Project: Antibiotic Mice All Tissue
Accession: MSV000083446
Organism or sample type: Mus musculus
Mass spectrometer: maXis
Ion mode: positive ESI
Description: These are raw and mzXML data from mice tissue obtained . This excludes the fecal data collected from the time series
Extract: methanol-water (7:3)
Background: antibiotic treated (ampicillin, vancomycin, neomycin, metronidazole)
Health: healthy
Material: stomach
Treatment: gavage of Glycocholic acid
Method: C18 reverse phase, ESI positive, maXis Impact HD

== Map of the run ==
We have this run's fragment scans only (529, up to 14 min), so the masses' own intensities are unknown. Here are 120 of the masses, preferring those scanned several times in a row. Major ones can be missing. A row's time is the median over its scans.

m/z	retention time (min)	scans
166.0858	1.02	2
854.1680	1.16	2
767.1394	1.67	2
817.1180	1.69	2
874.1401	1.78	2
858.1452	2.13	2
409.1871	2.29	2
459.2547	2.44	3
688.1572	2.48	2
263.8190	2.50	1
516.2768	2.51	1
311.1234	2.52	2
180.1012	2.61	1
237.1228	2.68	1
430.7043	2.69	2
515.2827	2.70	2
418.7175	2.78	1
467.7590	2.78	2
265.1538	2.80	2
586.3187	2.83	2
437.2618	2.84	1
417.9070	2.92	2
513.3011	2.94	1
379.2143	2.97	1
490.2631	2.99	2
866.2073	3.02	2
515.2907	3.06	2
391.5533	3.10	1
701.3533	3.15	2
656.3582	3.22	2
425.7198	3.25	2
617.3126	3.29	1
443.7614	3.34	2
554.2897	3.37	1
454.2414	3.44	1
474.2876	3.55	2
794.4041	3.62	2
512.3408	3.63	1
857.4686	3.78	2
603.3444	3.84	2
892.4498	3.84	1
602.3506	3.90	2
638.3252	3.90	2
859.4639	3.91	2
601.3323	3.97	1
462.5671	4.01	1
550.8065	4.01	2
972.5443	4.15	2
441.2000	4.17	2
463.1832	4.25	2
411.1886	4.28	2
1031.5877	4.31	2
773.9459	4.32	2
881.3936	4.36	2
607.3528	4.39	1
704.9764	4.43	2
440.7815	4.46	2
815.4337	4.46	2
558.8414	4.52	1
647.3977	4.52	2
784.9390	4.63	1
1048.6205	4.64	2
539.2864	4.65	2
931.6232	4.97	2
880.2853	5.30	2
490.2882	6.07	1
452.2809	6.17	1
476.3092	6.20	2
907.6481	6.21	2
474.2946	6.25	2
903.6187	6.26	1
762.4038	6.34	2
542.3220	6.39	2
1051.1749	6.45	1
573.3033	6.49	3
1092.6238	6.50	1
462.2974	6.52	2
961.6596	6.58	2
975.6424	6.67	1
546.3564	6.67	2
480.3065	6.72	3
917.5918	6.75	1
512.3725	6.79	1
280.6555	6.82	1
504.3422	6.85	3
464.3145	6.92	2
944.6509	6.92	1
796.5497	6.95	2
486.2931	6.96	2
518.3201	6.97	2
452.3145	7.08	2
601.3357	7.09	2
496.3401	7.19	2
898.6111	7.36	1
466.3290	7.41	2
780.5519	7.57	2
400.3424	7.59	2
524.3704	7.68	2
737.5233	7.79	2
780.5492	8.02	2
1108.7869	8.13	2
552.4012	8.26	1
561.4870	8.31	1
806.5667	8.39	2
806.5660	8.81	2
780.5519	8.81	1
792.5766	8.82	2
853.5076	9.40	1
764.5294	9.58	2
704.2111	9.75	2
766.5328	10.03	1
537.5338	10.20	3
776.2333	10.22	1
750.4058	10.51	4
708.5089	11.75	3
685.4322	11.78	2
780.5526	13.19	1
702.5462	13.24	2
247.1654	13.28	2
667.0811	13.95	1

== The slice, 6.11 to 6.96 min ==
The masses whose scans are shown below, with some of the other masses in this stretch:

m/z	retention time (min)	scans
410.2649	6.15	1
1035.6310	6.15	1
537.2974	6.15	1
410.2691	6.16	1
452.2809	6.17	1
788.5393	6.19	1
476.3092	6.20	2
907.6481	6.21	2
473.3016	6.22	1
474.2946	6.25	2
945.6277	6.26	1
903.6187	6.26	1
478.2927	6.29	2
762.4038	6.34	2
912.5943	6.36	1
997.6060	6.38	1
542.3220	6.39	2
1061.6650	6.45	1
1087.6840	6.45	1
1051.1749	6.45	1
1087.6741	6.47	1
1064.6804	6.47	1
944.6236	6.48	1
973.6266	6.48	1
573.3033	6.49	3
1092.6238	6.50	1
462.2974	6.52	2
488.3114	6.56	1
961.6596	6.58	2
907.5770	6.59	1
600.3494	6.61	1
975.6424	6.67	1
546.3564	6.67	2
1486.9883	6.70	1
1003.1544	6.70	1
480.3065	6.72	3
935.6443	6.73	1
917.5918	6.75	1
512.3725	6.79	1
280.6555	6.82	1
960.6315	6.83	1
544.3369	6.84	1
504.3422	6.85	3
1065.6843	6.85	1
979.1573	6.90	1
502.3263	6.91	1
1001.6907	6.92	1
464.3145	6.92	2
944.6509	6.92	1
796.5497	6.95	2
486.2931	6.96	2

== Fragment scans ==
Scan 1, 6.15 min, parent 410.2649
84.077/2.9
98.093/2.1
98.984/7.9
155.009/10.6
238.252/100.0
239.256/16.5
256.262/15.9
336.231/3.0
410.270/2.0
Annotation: Ion C19H41NO6P+, likely [M+H]+ of C19H40NO6P; structure open. A better scan would help confirm this. Confidence 0.72.
Assigned peaks:
m/z 98.984 H4O4P+
m/z 155.009 C3H8O5P+
m/z 238.252 C16H32N+
m/z 256.262 C16H34NO+
m/z 410.270 precursor

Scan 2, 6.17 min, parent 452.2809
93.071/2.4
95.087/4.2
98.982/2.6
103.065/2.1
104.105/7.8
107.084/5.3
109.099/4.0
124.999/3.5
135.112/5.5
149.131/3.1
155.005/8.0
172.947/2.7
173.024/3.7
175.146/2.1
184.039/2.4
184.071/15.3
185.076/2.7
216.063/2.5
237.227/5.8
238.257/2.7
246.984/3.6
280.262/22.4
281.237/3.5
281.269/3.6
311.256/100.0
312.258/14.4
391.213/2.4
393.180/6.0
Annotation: Tentative composition C28H38NO4+. A better scan would help confirm this.

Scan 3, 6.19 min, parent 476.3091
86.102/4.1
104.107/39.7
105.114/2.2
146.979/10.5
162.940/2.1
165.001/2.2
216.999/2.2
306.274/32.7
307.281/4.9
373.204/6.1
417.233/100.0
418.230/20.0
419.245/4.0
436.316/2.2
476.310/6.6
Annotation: Ion formula C22H48NNaO6P+; adduct and structure open. A better scan would help confirm this.

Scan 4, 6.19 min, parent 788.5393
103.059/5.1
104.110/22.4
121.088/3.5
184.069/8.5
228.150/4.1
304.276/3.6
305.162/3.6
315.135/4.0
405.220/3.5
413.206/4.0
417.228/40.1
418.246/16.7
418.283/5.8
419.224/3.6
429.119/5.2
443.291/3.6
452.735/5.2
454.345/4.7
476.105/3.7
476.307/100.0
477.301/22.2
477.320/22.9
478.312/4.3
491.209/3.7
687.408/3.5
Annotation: Tentative composition C42H79NO10P+. A better scan would help confirm this.

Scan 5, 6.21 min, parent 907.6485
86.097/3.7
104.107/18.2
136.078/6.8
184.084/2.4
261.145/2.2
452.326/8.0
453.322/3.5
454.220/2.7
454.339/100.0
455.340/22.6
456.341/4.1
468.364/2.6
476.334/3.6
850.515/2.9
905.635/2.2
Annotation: Tentative composition C44H97N2O12P2+. A better scan would help confirm this. Confidence 0.77.
Assigned peaks:
m/z 104.107 C5H14NO+

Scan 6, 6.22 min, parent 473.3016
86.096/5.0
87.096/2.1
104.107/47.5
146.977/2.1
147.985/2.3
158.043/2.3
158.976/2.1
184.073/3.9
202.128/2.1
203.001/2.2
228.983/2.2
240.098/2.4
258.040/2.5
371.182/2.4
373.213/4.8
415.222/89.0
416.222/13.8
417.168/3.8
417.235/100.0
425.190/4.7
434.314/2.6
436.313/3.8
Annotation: Small ions: 104.107 C5H14NO+, 86.096 C5H12N+. Often a marker: 104.107 (choline); isomers are possible.

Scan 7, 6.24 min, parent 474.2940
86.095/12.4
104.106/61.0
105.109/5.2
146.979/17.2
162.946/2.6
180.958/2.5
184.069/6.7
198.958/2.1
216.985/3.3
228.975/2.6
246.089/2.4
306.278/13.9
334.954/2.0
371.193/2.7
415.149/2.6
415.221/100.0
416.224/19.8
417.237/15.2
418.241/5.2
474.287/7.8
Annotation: Probably LPC O-14:1, C22H46NO6P, as [M+Na]+. Confidence 0.76.
Assigned peaks:
m/z 104.106 C5H14NO+
m/z 306.278 C20H36NO+
m/z 415.221 C19H37NaO6P+ (loss of C3H9N)
m/z 417.237 C19H39NaO6P+ (loss of C3H7N)

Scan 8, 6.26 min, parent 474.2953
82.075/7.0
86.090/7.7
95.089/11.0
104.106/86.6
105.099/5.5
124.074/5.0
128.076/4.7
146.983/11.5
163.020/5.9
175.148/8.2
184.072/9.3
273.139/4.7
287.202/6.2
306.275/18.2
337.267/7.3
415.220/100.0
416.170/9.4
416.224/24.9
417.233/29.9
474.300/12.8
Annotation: Ion formula C22H46NNaO6P+; adduct and structure open. A better scan would help confirm this.

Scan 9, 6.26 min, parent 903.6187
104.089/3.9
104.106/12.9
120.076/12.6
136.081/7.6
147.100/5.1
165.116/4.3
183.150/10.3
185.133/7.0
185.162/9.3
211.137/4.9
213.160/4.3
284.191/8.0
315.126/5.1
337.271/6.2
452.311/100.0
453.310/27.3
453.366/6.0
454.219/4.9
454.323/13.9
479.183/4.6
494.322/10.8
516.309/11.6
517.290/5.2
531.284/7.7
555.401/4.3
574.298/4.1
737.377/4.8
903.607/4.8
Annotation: Comes out with scan 7, and together they fit one molecule, C22H46NO6P, as [M+Na]+ there and [2M+H]+ here. A weak lead: LPC O-14:1, C22H46NO6P, [2M+H]+. This ion alone may not settle the call. Confidence 0.68.
Assigned peaks:
m/z 147.100 C7H15O3+
m/z 213.160 C11H21N2O2+
m/z 337.271 C21H37O3+
m/z 452.311 C22H47NO6P+
m/z 453.366 C26H49N2O4+
m/z 494.322 C24H49NO7P+
m/z 531.284 C23H49O9P2+

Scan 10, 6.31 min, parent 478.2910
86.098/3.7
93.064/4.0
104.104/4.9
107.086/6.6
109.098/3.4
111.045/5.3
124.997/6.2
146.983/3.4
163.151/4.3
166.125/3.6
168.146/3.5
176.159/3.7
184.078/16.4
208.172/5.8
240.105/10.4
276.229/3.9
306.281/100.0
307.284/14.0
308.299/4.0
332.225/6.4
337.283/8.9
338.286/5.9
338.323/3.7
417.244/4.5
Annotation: Ion formula C23H45NO7P+; adduct and structure open. A better scan would help confirm this.

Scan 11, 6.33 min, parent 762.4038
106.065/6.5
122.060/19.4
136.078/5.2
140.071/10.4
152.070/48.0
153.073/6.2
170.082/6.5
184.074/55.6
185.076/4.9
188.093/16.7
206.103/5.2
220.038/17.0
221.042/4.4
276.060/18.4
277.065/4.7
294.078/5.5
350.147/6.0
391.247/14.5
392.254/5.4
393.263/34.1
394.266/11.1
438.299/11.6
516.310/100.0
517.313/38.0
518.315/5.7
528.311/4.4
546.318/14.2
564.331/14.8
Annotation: Precursor loses C12H20O10 to 438.299. Small ions: 152.070 C8H10NO2+, 140.071 C7H10NO2+, 122.060 C7H8NO+, 106.065 C7H8N+.

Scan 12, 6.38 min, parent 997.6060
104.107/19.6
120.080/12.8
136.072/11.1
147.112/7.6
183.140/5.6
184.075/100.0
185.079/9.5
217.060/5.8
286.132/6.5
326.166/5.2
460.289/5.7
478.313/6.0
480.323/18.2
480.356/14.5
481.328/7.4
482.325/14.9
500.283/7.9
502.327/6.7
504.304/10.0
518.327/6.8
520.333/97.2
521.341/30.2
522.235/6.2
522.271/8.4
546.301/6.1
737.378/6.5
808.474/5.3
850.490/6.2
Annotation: Small ions: 147.112 C6H15N2O2+, 120.080 C8H10N+, 104.107 C5H14NO+. Often a marker: 104.107 (choline); isomers are possible.

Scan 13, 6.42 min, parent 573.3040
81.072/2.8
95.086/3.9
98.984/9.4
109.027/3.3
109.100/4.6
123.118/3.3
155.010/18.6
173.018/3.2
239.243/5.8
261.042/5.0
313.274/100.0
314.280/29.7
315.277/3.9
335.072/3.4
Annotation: Probably LPI 16:0, C25H49O12P, as [M+H]+. Confidence 0.89.
Assigned peaks:
m/z 98.984 H4O4P+
m/z 155.010 C3H8O5P+
m/z 313.274 C19H37O3+

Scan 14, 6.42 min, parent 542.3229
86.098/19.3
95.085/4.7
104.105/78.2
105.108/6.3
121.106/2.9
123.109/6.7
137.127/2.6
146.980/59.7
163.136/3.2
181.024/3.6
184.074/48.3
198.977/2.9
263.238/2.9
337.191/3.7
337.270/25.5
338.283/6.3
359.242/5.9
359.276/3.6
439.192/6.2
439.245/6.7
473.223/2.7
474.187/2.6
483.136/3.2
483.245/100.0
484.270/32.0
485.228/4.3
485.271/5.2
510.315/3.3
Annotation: Ion C26H50NNaO7P+, likely [M+Na]+ of C26H50NO7P; structure open.

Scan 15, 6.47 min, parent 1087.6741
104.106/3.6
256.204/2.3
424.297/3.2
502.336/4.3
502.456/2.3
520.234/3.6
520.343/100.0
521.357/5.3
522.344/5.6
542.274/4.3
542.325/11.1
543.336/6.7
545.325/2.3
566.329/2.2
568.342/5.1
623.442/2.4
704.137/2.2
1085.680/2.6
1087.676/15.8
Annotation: Tentative composition C56H101N2O14P2+. A better scan would help confirm this. Much of the strong signal is not assigned to this ion.

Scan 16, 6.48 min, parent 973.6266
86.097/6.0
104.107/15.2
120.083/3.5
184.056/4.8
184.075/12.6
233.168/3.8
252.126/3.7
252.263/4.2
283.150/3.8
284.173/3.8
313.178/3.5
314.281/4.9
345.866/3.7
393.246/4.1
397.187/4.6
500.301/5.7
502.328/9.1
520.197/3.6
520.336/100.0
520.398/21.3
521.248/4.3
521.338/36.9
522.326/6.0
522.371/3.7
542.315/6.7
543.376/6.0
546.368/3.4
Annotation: Small ions: 104.107 C5H14NO+, 86.097 C5H12N+. Often a marker: 104.107 (choline); isomers are possible.

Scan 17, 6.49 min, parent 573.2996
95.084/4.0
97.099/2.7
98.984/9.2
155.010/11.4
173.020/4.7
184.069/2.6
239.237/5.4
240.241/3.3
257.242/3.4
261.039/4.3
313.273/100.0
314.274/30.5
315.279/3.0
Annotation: Probably LPI 16:0, C25H49O12P, as [M+H]+. Confidence 0.88.
Assigned peaks:
m/z 98.984 H4O4P+
m/z 155.010 C3H8O5P+
m/z 173.020 C3H10O6P+
m/z 239.237 C16H31O+
m/z 261.039 C13H9O6+
m/z 313.273 C19H37O3+

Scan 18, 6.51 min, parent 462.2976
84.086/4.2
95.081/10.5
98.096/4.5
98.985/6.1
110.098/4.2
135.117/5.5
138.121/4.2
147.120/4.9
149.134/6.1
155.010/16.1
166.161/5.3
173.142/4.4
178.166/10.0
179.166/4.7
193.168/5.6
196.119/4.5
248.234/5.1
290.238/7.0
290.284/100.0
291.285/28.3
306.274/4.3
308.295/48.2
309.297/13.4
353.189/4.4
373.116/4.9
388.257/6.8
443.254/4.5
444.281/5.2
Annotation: Probably LPE O-18:3, C23H44NO6P, as [M+H]+. A better scan would help confirm this. Confidence 0.81.
Assigned peaks:
m/z 98.096 C6H12N+
m/z 135.117 C10H15+
m/z 155.010 C3H8O5P+
m/z 290.284 C20H36N+
m/z 308.295 C20H38NO+

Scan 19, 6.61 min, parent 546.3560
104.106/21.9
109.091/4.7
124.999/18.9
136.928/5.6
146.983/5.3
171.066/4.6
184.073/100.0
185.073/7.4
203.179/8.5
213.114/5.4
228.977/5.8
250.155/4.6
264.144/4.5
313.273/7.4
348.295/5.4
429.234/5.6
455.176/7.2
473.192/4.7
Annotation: Ion C28H53NO7P+, likely [M+H]+ of C28H52NO7P; structure open. Confidence 0.92. Class: Glycerophospholipids.
Assigned peaks:
m/z 124.999 C2H6O4P+
m/z 146.983 C4H4O4P+
m/z 184.073 C5H15NO4P+
m/z 203.179 C15H23+
m/z 250.155 C11H25NO3P+
m/z 313.273 C19H37O3+

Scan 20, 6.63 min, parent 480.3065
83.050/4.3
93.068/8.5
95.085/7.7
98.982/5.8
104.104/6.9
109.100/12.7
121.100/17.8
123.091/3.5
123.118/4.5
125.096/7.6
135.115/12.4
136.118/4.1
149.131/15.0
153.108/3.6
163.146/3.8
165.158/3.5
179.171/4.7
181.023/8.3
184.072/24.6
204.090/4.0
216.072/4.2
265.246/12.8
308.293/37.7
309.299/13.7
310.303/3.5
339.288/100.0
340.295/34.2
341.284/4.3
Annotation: Ion formula C23H47NO7P+; adduct and structure open. A better scan would help confirm this. Confidence 0.98.
Assigned peaks:
m/z 83.050 C5H7O+
m/z 95.085 C7H11+
m/z 125.096 C8H13O+
m/z 184.072 C5H15NO4P+
m/z 308.293 C20H38NO+
m/z 339.288 C21H39O3+

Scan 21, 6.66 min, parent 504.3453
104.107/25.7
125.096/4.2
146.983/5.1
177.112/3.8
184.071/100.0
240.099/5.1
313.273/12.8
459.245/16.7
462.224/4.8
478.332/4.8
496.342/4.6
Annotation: Ion C26H51NO6P+, likely [M+H]+ of C26H50NO6P; structure open.

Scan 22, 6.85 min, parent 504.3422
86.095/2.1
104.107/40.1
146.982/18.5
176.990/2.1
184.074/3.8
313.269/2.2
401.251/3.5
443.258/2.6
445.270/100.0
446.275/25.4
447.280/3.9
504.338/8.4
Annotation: A weak lead: LPC O-16:0, C24H52NO6P, [M+Na]+. Confidence 0.61.
Assigned peaks:
m/z 104.107 C5H14NO+
m/z 146.982 C2H5NaO4P+
m/z 445.270 C21H43NaO6P+ (loss of C3H9N)
m/z 504.338 precursor

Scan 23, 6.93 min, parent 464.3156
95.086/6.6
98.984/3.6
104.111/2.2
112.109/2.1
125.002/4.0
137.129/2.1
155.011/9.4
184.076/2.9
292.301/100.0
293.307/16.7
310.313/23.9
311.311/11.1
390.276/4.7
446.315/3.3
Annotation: Ion formula C23H47NO6P+; adduct and structure open. A better scan would help confirm this.

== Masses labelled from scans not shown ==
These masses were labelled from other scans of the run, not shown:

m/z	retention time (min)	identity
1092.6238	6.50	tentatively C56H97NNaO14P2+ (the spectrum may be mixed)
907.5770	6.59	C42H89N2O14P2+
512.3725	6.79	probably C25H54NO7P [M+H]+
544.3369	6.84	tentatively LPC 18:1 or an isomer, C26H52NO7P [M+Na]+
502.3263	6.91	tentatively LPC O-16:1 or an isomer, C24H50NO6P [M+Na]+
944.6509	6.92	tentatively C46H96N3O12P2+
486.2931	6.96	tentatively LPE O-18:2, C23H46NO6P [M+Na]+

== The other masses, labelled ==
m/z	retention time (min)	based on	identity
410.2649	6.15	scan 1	probably C19H40NO6P [M+H]+
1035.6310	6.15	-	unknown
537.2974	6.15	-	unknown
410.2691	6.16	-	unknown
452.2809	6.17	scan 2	tentatively C28H38NO4+
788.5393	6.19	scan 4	tentatively C42H79NO10P+
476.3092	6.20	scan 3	probably C22H48NNaO6P+
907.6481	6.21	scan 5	tentatively C44H97N2O12P2+
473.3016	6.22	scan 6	unknown
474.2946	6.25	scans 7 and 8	likely LPC O-14:1, C22H46NO6P [M+Na]+
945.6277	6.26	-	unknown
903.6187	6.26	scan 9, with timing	probably [2M+H]+ of the molecule that gives 474.2946 (likely LPC O-14:1)
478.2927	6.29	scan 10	probably C23H45NO7P+
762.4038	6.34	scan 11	unknown
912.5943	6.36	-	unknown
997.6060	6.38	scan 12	unknown
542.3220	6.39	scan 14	probably C26H50NO7P [M+Na]+
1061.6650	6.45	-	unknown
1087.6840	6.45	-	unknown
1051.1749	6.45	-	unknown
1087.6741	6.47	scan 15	tentatively C56H101N2O14P2+ (the spectrum may be mixed)
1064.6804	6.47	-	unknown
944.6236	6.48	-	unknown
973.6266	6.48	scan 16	unknown
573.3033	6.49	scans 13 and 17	likely LPI 16:0, C25H49O12P [M+H]+
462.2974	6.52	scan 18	likely LPE O-18:3, C23H44NO6P [M+H]+
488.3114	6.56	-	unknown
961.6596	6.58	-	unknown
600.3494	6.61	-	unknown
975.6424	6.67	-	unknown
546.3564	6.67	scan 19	probably C28H52NO7P [M+H]+
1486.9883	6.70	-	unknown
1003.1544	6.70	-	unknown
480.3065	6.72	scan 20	probably C23H47NO7P+
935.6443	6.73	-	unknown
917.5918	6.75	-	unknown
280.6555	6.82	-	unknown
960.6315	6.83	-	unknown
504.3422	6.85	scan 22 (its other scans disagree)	tentatively LPC O-16:0, C24H52NO6P [M+Na]+
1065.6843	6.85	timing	probably [2M+Na]+ of the molecule that gives 544.3369 (tentatively LPC 18:1 or an isomer)
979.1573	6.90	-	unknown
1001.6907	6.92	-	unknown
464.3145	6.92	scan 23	probably C23H47NO6P+
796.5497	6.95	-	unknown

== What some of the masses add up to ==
- At 6.25 min, 2 masses probably come from one molecule, likely LPC O-14:1 (C22H46NO6P): 474.2946 [M+Na]+ and 903.6187 [2M+H]+.
- At 6.84 min, 2 masses probably come from one molecule, tentatively LPC 18:1 or an isomer (C26H52NO7P): 544.3369 [M+Na]+ and 1065.6843 [2M+Na]+.